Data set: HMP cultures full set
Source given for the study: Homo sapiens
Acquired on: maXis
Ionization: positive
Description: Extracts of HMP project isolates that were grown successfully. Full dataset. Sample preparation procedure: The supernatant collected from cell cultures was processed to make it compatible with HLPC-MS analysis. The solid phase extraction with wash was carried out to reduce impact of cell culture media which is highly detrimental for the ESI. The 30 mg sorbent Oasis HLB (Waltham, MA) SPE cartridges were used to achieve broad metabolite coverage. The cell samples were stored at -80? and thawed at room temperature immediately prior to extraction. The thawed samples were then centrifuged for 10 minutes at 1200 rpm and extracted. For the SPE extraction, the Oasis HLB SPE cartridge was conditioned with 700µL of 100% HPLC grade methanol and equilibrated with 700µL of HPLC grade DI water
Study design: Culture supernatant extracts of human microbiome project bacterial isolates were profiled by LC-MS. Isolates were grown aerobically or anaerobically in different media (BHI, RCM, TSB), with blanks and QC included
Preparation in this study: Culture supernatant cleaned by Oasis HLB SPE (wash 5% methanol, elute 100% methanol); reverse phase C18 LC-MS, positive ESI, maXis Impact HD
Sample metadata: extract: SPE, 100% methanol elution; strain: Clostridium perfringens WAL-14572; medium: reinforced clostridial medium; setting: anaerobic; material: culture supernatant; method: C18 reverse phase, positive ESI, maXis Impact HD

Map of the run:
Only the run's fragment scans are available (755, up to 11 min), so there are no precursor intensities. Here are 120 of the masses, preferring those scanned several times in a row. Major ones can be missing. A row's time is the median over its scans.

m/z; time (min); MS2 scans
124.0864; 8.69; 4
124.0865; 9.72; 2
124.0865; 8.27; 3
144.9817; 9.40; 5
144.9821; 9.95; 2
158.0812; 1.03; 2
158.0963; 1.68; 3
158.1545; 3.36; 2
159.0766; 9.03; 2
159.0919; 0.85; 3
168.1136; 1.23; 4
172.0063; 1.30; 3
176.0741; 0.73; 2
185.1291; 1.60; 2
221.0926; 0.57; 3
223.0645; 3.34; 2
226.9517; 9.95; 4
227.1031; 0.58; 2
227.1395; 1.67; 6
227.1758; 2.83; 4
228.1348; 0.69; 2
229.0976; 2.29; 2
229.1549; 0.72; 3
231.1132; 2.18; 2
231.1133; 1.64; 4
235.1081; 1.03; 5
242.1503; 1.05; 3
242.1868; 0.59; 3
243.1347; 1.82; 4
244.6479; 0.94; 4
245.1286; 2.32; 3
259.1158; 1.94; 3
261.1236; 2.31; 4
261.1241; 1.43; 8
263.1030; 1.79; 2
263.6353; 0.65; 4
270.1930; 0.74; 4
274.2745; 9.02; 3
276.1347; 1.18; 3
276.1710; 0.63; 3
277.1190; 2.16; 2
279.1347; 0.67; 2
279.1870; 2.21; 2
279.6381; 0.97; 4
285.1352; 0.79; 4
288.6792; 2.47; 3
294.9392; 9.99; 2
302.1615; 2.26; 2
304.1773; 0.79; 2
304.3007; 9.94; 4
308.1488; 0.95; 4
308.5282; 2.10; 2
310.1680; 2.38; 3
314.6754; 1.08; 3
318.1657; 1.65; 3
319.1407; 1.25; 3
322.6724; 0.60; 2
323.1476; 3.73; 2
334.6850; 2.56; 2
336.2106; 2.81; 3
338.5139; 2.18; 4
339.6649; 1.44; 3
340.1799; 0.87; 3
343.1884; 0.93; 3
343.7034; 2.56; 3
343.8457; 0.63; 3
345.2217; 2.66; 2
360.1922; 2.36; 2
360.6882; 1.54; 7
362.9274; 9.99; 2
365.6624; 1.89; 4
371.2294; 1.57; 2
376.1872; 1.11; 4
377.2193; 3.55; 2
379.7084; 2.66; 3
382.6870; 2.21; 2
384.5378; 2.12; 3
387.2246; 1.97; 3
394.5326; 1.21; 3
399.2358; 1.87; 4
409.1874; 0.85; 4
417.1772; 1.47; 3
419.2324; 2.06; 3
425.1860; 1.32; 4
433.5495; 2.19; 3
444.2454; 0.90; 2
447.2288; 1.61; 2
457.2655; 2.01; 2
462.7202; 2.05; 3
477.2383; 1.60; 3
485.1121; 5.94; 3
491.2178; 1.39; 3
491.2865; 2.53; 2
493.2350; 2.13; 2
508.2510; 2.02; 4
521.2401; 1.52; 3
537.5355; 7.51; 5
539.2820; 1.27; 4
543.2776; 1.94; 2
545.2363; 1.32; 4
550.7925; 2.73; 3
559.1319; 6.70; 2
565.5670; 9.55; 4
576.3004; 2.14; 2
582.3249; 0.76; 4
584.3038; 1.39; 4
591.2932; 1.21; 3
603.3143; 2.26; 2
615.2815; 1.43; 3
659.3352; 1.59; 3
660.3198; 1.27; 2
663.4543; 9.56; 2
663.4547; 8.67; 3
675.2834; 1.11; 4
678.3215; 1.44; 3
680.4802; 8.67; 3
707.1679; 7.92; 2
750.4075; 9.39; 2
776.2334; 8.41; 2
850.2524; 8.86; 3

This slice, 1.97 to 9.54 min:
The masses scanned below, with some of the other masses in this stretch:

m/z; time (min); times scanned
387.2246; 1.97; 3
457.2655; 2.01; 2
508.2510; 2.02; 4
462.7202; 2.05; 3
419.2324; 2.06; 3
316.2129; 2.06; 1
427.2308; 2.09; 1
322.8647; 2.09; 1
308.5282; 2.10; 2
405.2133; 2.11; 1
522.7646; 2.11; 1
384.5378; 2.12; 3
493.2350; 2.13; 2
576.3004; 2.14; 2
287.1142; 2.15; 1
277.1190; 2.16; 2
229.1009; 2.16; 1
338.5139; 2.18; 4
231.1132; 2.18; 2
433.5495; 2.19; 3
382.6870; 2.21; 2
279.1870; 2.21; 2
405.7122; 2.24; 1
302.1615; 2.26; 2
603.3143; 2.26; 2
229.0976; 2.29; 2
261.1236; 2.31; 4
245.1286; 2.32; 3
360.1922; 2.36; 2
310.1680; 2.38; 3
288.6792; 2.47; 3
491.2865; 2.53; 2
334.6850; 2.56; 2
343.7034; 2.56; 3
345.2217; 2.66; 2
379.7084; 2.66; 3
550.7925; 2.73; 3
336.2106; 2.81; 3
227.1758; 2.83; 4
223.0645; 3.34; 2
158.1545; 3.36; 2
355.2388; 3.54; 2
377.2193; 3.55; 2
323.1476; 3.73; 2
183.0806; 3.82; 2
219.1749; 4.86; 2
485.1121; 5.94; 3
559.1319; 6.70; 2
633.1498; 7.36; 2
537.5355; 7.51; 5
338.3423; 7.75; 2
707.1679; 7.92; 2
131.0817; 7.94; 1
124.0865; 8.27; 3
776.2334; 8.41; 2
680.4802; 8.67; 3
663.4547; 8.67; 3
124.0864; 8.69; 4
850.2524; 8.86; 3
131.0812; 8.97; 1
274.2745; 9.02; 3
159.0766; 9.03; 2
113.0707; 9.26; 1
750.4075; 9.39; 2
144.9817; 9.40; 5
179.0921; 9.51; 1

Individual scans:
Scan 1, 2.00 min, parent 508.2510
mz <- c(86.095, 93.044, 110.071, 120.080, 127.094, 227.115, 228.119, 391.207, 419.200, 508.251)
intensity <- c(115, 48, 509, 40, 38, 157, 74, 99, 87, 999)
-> Likely formula C22H33N7O7 ([M+H]+, ion C22H34N7O7+). (p = 0.85). Likely class: Polypeptides.
Peak assignments: m/z 86.095 C5H12N+ | m/z 93.044 C5H5N2+ | m/z 110.071 C5H8N3+ | m/z 120.080 C8H10N+ | m/z 391.207 C18H27N6O4+ loss of C4H7NO3 | m/z 419.200 C19H27N6O5+ loss of C3H7NO2 | m/z 508.251 C22H34N7O7+ (precursor)
Ranked candidates for C22H33N7O7 [M+H]+: 7% CC(C)CC(NC(=O)CNC(=O)C1CCC(=O)N1)C(=O)NC(Cc1cnc[nH]1)C(=O)NC(C)C(=O)O (in silico) | 5% CCC(C)C(NC(=O)CNC(=O)C1CCC(=O)N1)C(=O)NC(Cc1cnc[nH]1)C(=O)NC(C)C(=O)O (in silico) | 88% other

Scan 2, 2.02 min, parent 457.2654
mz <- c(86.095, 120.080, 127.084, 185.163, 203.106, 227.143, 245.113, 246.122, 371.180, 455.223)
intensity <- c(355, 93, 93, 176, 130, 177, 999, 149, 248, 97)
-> Likely formula C21H36N4O7 ([M+H]+, ion C21H37N4O7+). This scan alone may not settle the call. (p = 0.91).
Peak assignments: m/z 86.095 C5H12N+ | m/z 120.080 C8H10N+ | m/z 185.163 C10H21N2O+ | m/z 203.106 C13H15O2+ | m/z 227.143 C16H19O+ | m/z 245.113 C10H17N2O5+ | m/z 246.122 C13H16N3O2+ | m/z 371.180 C17H27N2O7+ loss of C4H10N2

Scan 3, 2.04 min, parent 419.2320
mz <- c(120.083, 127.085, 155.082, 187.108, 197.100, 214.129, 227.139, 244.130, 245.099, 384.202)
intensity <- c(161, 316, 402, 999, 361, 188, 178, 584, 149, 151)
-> Unknown.

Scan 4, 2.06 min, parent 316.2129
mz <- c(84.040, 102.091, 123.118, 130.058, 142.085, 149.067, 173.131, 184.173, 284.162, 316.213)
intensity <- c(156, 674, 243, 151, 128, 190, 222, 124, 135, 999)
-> Composition C16H30NO5+; not identified further. This scan alone may not settle the call.

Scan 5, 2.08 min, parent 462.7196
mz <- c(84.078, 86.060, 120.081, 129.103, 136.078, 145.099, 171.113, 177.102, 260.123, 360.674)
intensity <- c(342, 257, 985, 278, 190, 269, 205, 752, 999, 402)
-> Low-mass fragments fit 129.103 C6H13N2O+, 120.081 C8H10N+, 86.060 C4H8NO+.

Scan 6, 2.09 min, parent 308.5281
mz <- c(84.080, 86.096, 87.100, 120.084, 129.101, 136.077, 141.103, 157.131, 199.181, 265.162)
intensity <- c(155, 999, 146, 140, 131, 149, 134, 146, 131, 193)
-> Low-mass fragments fit 86.096 C5H12N+, 84.080 C5H10N+.

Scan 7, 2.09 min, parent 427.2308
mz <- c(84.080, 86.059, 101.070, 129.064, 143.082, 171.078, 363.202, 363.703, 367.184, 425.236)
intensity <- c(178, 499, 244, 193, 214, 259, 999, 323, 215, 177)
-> Low-mass fragments fit 101.070 C4H9N2O+, 86.059 C4H8NO+, 84.080 C5H10N+.

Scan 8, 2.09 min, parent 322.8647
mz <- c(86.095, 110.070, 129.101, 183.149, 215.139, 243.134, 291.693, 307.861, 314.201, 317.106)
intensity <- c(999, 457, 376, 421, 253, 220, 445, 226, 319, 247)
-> Low-mass fragments fit 86.095 C5H12N+.

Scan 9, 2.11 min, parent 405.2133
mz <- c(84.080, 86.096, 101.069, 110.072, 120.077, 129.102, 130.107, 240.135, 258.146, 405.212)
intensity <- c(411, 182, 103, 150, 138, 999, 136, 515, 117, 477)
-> Ion formula probably C20H29N4O5+. This scan alone may not settle the call. (p = 0.78).
Peak assignments: m/z 84.080 C5H10N+ | m/z 86.096 C5H12N+ | m/z 101.069 C4H9N2O+ | m/z 110.072 C5H8N3+ | m/z 120.077 C3H10N3O2+ | m/z 129.102 C6H13N2O+ | m/z 405.212 C20H29N4O5+ (precursor)

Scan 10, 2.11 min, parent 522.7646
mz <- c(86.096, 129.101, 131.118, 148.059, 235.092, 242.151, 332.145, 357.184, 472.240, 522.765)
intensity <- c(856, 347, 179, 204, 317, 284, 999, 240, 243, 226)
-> Low-mass fragments fit 86.096 C5H12N+.

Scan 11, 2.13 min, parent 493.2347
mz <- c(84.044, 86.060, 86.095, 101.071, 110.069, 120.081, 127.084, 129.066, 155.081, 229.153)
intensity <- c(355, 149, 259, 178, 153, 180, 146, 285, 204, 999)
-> Low-mass fragments fit 120.081 C8H10N+, 101.071 C4H9N2O+, 86.095 C5H12N+, 86.060 C4H8NO+, 84.044 C4H6NO+.

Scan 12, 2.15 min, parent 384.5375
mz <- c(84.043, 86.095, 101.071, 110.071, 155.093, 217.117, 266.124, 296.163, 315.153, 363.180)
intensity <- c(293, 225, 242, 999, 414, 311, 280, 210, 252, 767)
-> Low-mass fragments fit 101.071 C4H9N2O+, 86.095 C5H12N+.

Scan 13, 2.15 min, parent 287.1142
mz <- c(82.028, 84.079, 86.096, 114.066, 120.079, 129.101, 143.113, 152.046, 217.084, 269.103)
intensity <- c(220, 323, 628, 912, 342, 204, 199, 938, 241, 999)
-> Likely formula C14H14N4O3 ([M+H]+, ion C14H15N4O3+). (p = 0.72).
Peak assignments: m/z 82.028 C4H4NO+ | m/z 114.066 C4H8N3O+ loss of C10H7NO2 | m/z 152.046 C6H6N3O2+ loss of C8H9NO | m/z 269.103 C14H13N4O2+ loss of H2O

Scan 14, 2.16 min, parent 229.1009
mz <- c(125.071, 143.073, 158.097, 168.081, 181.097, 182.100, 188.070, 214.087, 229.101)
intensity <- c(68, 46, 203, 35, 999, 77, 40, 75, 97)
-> [M+H]+ of C10H16N2O2S; a weak lead is cyclo(methionylpropyl), CSCCC1NC(=O)C2CCCN2C1=O or something close to it. (p = 0.64). Likely class: Carboxylic acids and derivatives.
Peak assignments: m/z 125.071 C6H9N2O+ loss of C4H8OS | m/z 181.097 C9H13N2O2+ loss of CH4S | m/z 229.101 C10H17N2O2S+ (precursor)

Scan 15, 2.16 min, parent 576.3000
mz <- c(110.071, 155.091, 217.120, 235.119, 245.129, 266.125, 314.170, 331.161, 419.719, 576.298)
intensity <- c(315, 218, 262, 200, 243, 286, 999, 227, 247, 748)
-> Ion formula probably C28H42N5O8+. This scan alone may not settle the call. (p = 0.58).
Peak assignments: m/z 110.071 C5H8N3+ | m/z 245.129 C14H17N2O2+ | m/z 314.170 C14H24N3O5+ | m/z 331.161 C13H23N4O6+ | m/z 576.298 C28H42N5O8+ (precursor)

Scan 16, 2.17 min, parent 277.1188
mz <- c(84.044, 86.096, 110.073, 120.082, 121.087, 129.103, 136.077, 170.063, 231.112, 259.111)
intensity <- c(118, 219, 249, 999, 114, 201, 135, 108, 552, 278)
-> Likely formula C14H16N2O4 ([M+H]+, ion C14H17N2O4+).

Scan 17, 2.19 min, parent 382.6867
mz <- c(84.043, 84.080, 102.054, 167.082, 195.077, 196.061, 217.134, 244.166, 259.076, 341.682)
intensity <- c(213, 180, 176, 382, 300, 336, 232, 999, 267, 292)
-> Low-mass fragments fit 102.054 C4H8NO2+, 84.080 C5H10N+.

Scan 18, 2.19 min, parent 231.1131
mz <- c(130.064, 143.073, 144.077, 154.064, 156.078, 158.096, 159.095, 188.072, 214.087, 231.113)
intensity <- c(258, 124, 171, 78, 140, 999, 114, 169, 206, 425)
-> Likely Tetrahydroharman-3-carboxylic acid, CC1NC(C(=O)O)Cc2c1[nH]c1ccccc21 (C13H14N2O2, [M+H]+). (p = 0.77). Likely class: Harmala alkaloids. This scan alone may not settle the call.
Peak assignments: m/z 130.064 C9H8N+ indolylmethyl (quinolinium) | m/z 143.073 C10H9N+• | m/z 154.064 C11H8N+ loss of C2H7NO2 | m/z 158.096 C11H12N+ loss of C2H3NO2 | m/z 231.113 C13H15N2O2+ (precursor)
Ranked candidates for C13H14N2O2 [M+H]+: 77% Tetrahydroharman-3-carboxylic acid, CC1NC(C(=O)O)Cc2c1[nH]c1ccccc21 | 23% other

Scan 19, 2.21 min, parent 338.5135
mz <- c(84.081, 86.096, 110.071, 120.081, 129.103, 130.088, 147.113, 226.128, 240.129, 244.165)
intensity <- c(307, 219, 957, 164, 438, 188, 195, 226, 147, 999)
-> Low-mass fragments fit 129.103 C6H13N2O+, 120.081 C8H10N+, 86.096 C5H12N+, 84.081 C5H10N+.

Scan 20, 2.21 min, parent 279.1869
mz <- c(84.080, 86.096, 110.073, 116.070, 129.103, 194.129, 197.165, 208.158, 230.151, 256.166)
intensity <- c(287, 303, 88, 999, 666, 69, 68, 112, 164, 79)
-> Ion formula probably C19H23N2+. This scan alone may not settle the call. Some main peaks are unassigned, so the spectrum may be mixed.

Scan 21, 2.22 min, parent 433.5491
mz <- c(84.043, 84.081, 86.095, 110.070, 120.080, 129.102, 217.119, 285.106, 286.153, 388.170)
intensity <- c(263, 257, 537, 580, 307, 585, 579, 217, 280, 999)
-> Low-mass fragments fit 120.080 C8H10N+, 86.095 C5H12N+, 84.081 C5H10N+.

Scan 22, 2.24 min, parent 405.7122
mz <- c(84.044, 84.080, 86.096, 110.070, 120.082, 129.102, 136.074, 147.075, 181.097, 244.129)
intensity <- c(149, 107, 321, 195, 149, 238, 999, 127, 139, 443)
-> Low-mass fragments fit 147.075 C5H11N2O3+, 86.096 C5H12N+, 84.080 C5H10N+, 84.044 C4H6NO+.

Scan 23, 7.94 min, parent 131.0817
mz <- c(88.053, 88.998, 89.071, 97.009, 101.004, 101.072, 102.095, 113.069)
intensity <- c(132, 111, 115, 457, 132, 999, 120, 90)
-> Likely formula C5H10N2O2 ([M+H]+, ion C5H11N2O2+). (p = 0.81).
Peak assignments: m/z 89.071 C3H9N2O+ loss of C2H2O | m/z 101.072 C4H9N2O+ loss of CH2O

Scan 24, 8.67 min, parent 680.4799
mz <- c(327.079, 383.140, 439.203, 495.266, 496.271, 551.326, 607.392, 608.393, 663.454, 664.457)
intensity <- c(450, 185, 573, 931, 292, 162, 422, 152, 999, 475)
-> Likely Tris(2,4-di-tert-butylphenyl)phosphate, CC(C)(C)c1ccc(OP(=O)(Oc2ccc(C(C)(C)C)cc2C(C)(C)C)Oc2ccc(C(C)(C)C)cc2C(C)(C)C)c(C(C)(C)C)c1 or a close isomer (C42H63O4P, [M+NH4]+). (p = 0.83). Likely class: Organic phosphoric acids and derivatives.
Peak assignments: m/z 383.140 C22H24O4P+ | m/z 439.203 C26H32O4P+ | m/z 495.266 C30H40O4P+ loss of C12H27N | m/z 551.326 C34H48O4P+ loss of C8H19N | m/z 607.392 C38H56O4P+ loss of C4H11N | m/z 663.454 C42H64O4P+ loss of NH3
Ranked candidates for C42H63O4P [M+NH4]+: 38% Tris(2,4-di-tert-butylphenyl)phosphate, CC(C)(C)c1ccc(OP(=O)(Oc2ccc(C(C)(C)C)cc2C(C)(C)C)Oc2ccc(C(C)(C)C)cc2C(C)(C)C)c(C(C)(C)C)c1 | 62% other

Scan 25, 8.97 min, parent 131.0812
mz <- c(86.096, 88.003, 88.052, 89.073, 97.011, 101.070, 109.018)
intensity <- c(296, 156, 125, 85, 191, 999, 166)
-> Likely formula C5H10N2O2 ([M+H]+, ion C5H11N2O2+). (p = 0.82).
Peak assignments: m/z 101.070 C4H9N2O+ loss of CH2O

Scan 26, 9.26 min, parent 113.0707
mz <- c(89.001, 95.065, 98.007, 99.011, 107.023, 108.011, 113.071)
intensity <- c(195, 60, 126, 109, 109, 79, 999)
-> Ion formula probably C5H9N2O+.

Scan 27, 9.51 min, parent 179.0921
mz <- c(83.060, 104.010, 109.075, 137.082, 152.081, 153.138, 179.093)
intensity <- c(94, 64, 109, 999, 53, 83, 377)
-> Precursor loses C2H2O to 137.082. Candidate ion formulas, none certain: C8H11N4O+, score 0.64. Under C8H11N4O+: fragment formulas: 152.081 C7H10N3O+, 137.082 C6H9N4+, 109.075 C6H9N2+, 83.060 C4H7N2+.

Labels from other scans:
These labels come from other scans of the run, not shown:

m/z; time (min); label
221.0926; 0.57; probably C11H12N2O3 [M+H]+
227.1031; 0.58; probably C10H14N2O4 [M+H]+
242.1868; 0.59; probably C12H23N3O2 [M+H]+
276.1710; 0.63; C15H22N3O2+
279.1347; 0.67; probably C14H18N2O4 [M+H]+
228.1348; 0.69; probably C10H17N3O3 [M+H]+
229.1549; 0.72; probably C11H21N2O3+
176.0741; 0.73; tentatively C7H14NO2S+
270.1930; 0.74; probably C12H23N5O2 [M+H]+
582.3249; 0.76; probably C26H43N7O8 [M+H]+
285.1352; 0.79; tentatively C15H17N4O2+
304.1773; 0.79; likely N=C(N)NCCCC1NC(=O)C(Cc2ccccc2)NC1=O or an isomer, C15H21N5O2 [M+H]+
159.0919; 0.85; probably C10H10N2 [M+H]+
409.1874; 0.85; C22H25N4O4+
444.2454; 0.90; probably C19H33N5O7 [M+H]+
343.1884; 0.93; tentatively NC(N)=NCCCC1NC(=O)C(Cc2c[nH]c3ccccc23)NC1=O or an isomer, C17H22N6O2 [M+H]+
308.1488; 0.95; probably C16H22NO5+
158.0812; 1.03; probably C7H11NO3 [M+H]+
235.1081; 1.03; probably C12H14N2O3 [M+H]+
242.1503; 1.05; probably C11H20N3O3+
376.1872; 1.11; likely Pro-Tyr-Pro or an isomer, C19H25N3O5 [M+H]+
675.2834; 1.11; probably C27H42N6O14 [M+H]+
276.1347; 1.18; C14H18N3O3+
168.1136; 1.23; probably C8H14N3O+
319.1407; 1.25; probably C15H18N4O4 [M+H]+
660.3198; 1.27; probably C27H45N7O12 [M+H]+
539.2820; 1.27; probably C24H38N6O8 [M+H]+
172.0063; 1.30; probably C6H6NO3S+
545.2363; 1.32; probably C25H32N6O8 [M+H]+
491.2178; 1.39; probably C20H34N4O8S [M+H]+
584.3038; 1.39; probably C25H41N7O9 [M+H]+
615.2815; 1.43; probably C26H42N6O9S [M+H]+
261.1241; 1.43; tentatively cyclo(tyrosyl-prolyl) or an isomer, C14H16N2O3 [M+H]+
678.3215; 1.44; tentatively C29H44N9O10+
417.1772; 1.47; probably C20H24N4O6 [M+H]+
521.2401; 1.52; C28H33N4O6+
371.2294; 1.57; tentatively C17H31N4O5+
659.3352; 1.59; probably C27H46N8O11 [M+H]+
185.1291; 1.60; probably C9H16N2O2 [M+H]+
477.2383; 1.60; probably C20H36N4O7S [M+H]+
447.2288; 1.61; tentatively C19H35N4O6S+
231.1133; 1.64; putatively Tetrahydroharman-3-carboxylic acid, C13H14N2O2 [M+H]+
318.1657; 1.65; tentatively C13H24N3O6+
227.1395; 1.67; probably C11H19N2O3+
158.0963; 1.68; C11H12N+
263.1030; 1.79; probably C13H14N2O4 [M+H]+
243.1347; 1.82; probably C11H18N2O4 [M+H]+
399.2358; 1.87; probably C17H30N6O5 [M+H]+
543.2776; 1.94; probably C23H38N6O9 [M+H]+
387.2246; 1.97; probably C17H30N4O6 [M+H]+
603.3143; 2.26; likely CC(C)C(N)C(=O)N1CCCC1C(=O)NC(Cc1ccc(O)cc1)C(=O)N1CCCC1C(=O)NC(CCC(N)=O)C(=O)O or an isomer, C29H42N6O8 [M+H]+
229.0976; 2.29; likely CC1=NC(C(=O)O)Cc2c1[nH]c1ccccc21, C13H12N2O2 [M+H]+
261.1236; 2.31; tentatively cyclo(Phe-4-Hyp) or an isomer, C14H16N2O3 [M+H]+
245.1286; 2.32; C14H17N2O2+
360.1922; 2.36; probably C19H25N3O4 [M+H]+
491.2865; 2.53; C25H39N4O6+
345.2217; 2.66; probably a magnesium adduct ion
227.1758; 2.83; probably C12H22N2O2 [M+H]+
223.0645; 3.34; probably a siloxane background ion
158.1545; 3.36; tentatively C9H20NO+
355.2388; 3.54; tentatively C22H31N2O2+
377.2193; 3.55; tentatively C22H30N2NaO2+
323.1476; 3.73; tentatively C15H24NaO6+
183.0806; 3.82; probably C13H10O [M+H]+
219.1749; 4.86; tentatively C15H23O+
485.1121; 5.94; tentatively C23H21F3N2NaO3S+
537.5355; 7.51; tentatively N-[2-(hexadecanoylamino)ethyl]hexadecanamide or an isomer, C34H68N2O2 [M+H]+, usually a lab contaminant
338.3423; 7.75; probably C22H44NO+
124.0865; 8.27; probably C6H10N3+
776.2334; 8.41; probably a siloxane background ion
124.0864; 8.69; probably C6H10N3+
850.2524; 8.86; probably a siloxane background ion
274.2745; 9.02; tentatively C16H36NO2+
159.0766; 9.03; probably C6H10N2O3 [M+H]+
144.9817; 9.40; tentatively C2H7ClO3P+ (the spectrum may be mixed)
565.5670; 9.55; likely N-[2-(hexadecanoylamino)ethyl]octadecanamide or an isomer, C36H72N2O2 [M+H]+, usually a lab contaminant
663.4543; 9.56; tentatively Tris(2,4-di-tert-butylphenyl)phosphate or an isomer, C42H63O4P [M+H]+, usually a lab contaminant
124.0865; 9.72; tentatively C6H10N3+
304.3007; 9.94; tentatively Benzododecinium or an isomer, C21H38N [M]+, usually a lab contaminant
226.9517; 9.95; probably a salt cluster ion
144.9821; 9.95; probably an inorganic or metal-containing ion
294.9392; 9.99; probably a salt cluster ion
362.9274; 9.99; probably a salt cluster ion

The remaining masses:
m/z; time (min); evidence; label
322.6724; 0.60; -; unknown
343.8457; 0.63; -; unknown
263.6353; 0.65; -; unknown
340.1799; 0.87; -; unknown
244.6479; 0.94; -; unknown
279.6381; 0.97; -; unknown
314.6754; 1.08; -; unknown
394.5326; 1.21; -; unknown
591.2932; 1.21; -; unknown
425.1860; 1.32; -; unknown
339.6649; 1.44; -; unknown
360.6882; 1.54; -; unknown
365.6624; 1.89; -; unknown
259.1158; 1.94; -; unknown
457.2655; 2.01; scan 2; probably C21H36N4O7 [M+H]+
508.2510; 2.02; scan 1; probably C22H33N7O7 [M+H]+
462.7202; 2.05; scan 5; unknown
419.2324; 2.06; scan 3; unknown
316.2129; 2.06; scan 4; probably C16H30NO5+
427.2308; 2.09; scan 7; unknown
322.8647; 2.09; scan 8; unknown
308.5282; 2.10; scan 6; unknown
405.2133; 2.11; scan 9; tentatively C20H29N4O5+
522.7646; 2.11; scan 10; unknown
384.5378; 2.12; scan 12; unknown
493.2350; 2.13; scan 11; unknown
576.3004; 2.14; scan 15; tentatively C28H42N5O8+
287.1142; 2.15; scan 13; probably C14H14N4O3 [M+H]+
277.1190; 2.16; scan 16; probably C14H16N2O4 [M+H]+
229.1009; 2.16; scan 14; tentatively cyclo(methionylpropyl) or an isomer, C10H16N2O2S [M+H]+
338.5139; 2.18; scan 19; unknown
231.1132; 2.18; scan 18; likely Tetrahydroharman-3-carboxylic acid, C13H14N2O2 [M+H]+
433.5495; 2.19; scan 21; unknown
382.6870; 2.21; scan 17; unknown
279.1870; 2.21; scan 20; tentatively C19H23N2+ (the spectrum may be mixed)
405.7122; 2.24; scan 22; unknown
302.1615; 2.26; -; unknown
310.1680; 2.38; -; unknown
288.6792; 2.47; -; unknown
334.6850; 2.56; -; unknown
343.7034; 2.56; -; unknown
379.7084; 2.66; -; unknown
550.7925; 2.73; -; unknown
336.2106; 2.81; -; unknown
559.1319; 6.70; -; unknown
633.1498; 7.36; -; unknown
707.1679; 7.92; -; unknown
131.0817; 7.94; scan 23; probably C5H10N2O2 [M+H]+
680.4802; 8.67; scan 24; likely Tris(2,4-di-tert-butylphenyl)phosphate or an isomer, C42H63O4P [M+NH4]+, usually a lab contaminant
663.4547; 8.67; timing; probably [M+H]+ of the molecule that gives 680.4802 (likely Tris(2,4-di-tert-butylphenyl)phosphate or an isomer), usually a lab contaminant
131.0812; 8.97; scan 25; probably C5H10N2O2 [M+H]+
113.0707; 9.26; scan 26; tentatively C5H9N2O+
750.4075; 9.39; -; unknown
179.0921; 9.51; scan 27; unknown

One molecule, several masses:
- At 8.67 min, 2 masses probably come from one molecule, likely Tris(2,4-di-tert-butylphenyl)phosphate or an isomer (C42H63O4P), usually a lab contaminant: 680.4802 [M+NH4]+ and 663.4547 [M+H]+.